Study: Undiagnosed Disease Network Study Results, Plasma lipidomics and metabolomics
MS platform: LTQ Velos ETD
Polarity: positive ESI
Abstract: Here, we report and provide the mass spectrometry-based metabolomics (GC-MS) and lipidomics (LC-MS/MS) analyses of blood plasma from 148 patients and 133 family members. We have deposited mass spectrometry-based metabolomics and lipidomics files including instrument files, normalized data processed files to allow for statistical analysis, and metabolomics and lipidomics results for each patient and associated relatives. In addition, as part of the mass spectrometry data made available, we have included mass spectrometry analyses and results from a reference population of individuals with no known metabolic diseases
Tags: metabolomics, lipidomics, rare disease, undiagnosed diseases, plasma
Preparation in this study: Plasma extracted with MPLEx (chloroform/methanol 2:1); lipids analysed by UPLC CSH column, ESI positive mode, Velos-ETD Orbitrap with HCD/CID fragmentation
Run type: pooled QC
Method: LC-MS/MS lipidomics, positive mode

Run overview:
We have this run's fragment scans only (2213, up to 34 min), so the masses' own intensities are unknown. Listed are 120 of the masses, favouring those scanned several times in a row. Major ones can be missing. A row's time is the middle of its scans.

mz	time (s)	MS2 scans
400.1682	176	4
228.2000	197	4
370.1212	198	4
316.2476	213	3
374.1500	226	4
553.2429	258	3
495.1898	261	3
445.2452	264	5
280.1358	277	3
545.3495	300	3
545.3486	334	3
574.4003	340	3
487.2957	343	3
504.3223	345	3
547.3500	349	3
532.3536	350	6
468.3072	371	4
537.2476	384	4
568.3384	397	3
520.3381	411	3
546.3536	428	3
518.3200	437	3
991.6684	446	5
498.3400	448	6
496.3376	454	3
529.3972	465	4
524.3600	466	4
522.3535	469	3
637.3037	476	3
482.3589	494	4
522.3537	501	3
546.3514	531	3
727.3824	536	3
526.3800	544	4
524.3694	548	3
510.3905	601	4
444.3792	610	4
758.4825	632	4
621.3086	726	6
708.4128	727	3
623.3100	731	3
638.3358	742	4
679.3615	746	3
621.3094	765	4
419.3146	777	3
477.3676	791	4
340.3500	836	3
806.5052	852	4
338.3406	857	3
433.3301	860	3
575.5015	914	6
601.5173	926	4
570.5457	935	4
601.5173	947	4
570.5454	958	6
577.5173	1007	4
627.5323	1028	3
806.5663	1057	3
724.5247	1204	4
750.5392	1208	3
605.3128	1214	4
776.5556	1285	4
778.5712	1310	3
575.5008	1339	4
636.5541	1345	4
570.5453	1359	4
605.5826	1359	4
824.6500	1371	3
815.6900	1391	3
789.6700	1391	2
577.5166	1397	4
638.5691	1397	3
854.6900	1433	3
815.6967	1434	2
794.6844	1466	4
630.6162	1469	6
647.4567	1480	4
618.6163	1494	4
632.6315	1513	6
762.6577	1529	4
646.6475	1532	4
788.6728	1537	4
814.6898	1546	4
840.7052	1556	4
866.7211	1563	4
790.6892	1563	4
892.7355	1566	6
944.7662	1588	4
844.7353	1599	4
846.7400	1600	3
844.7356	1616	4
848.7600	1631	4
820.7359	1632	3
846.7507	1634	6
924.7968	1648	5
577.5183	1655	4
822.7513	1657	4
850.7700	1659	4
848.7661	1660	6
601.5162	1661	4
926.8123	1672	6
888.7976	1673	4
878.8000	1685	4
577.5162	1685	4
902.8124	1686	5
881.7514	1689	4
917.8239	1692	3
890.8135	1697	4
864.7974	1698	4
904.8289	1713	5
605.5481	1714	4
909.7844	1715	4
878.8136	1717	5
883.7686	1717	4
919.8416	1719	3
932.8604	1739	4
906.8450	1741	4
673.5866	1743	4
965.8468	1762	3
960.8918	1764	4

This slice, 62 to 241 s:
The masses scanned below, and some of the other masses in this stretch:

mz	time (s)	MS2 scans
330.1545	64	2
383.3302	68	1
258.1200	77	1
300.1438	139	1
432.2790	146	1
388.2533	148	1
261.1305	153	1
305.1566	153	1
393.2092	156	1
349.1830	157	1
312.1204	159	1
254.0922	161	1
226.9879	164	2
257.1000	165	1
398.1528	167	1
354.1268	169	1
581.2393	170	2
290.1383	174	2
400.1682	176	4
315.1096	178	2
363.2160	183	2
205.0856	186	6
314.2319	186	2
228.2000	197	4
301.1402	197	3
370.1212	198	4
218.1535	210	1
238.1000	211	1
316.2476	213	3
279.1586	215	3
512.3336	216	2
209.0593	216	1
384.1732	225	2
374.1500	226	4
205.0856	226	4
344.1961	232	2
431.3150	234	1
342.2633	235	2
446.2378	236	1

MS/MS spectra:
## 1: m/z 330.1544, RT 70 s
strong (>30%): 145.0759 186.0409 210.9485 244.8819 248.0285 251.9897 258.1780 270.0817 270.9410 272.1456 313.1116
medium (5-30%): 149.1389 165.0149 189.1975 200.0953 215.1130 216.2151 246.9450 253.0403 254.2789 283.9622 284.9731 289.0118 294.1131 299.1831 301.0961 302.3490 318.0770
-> Low-mass fragments fit 149.1389 C5H17N4O+, 145.0759 C9H9N2+. No formula scored well. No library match.

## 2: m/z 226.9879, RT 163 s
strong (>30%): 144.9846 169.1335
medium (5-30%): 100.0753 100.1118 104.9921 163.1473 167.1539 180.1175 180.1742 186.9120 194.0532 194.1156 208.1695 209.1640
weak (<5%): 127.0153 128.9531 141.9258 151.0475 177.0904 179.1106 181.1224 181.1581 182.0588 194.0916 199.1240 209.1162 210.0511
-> Reads as salt cluster ion (C4H7O5Na4+). This scan alone may not settle the call.

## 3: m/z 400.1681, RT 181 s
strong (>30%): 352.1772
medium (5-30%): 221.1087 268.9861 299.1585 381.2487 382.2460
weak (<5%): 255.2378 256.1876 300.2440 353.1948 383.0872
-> Best structure, with high confidence: Quetiapine Sulfoxide, [O-][S+]1c2ccccc2N=C(N2CCN(CCOCCO)CC2)c2ccccc21 (C21H25N3O3S, [M+H]+). Likely class: Benzothiazepines. This scan alone may not settle the call.
Chance of each structure for C21H25N3O3S [M+H]+:
- Quetiapine Sulfoxide, [O-][S+]1c2ccccc2N=C(N2CCN(CCOCCO)CC2)c2ccccc21 0.92
- other 0.08
Annotated peaks:
- 352.1772 = C21H24N2O3+•

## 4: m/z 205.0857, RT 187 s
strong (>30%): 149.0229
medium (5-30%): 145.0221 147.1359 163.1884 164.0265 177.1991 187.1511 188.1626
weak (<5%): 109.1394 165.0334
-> Ion C12H13O3+, likely [M+H]+ of C12H12O3; structure open. This scan alone may not settle the call.
Annotated peaks:
- 149.0229 = C8H5O3+ (C4H8 lost)

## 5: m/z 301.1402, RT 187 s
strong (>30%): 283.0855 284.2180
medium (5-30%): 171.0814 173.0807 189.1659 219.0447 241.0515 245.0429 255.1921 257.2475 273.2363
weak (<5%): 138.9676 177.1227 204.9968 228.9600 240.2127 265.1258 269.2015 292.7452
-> Composition C16H22NaO4+; not identified further. Another ion of the same compound would help confirm this.

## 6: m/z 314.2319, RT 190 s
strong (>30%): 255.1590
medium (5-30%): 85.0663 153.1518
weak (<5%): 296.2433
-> Best ion formula, uncertain: C17H32NO4+.
Annotated peaks:
- 255.1590 = C14H23O4+ (C3H9N lost)

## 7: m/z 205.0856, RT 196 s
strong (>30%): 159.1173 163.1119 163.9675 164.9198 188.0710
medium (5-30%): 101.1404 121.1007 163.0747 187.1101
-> Best ion formula, uncertain: C12H13O3+. This scan alone may not settle the call.

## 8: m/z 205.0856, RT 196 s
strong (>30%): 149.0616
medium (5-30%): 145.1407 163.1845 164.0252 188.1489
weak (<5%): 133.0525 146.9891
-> Composition C12H13O3+; not identified further. This scan alone may not settle the call. Much of the strong signal is not assigned to this ion.

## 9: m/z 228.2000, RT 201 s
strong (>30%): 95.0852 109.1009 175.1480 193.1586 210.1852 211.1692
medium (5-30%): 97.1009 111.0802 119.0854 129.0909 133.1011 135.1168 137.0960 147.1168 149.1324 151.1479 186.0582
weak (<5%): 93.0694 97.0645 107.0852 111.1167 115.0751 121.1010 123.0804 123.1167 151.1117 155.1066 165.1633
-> No formula scored well. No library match.

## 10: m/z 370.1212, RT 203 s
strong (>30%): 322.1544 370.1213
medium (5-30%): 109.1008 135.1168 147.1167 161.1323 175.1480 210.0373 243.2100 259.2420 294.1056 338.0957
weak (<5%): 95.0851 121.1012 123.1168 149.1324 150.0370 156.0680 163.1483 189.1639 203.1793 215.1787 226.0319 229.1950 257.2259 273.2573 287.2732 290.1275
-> Tentative formulas, best first: C16H21FN3O4S+ 0.76; C19H20N3O3S+ 0.24. The first would be C16H20FN3O4S as [M+H]+. Assuming C16H21FN3O4S+: fragments: 338.0957 C15H17FN3O3S+, 322.1544 C16H21FN3O3+, 294.1056 C14H17FN3OS+, 189.1639 C14H21+, 109.1008 C8H13+, 95.0851 C7H11+. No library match.

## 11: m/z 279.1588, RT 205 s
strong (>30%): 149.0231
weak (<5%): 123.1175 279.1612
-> Ion C16H23O4+, likely [M+H]+ of C16H22O4; structure open. Likely class: Benzene and substituted derivatives.
Annotated peaks:
- 279.1612 = precursor
- 149.0231 = C8H5O3+

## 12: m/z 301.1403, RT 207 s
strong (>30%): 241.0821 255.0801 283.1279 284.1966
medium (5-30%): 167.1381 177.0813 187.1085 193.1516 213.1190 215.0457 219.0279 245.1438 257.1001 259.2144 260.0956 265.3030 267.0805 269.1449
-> Composition C16H22NaO4+; not identified further. Another ion of the same compound would help confirm this.

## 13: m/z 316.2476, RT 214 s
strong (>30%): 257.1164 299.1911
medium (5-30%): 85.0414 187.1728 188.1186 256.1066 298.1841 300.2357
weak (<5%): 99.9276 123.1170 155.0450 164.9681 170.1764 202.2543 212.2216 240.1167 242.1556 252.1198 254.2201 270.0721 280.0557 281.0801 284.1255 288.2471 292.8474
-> Composition C17H34NO4+; not identified further. This scan alone may not settle the call. Much of the strong signal is not assigned to this ion.

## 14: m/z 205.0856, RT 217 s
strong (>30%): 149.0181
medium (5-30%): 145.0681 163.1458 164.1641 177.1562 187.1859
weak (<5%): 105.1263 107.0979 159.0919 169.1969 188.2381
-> Composition C12H13O3+; not identified further. Possibly formed in the source. Much of the strong signal is not assigned to this ion.

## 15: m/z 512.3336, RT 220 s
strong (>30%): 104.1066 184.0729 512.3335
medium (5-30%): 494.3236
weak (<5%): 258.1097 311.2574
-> Tentatively the lipid LPC 16:0;O (C24H50NO8P, [M+H]+).
Annotated peaks:
- 512.3335 = precursor
- 494.3236 = C24H49NO7P+ (H2O lost)
- 184.0729 = C5H15NO4P+
- 104.1066 = C5H14NO+

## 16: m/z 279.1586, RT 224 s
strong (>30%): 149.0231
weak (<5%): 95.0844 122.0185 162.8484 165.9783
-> Ion C16H23O4+, likely [M+H]+ of C16H22O4; structure open. Likely class: Benzene and substituted derivatives.
Annotated peaks:
- 149.0231 = C8H5O3+

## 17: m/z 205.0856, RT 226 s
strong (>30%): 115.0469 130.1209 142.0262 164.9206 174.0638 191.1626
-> Best ion formula, uncertain: C12H13O3+. This scan alone may not settle the call.

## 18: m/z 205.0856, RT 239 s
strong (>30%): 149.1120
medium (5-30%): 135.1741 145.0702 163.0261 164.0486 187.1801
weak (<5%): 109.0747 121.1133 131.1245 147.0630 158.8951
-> Composition C12H13O3+; not identified further. This scan alone may not settle the call. Much of the strong signal is not assigned to this ion.

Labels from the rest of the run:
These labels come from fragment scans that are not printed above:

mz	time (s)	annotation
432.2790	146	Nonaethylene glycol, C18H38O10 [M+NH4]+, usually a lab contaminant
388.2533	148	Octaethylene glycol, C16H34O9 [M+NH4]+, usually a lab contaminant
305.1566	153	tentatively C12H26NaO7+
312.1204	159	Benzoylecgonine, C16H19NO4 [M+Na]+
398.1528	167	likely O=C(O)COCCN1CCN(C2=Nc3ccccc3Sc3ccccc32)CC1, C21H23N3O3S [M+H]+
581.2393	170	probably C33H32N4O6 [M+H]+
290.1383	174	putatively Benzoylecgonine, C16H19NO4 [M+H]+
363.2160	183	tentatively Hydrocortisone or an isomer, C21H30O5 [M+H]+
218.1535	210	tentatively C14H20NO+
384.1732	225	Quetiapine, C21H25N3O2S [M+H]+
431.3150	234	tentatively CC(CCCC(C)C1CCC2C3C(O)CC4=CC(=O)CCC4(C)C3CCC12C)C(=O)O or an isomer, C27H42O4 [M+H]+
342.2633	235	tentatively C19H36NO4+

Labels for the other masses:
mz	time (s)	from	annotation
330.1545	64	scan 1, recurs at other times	not assigned (perhaps background, or a peak's tail)
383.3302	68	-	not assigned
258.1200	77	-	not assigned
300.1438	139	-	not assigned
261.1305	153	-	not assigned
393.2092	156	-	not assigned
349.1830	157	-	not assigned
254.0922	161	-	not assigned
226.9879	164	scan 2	probably a salt cluster ion
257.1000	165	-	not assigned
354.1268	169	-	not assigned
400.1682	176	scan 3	likely Quetiapine Sulfoxide, C21H25N3O3S [M+H]+
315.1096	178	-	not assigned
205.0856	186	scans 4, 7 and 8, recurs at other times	probably C12H12O3 [M+H]+ (perhaps background, or a peak's tail)
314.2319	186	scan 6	tentatively C17H32NO4+
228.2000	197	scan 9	not assigned
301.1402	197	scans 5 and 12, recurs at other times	probably C16H22NaO4+ (perhaps background, or a peak's tail)
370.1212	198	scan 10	not assigned
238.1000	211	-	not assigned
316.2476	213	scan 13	probably C17H34NO4+ (the spectrum may be mixed)
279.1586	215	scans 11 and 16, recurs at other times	probably C16H22O4 [M+H]+ (perhaps background, or a peak's tail)
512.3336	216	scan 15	tentatively LPC 16:0;O, C24H50NO8P [M+H]+
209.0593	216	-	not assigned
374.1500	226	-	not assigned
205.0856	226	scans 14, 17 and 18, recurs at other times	probably C12H13O3+ (the spectrum may be mixed) (perhaps background, or a peak's tail)
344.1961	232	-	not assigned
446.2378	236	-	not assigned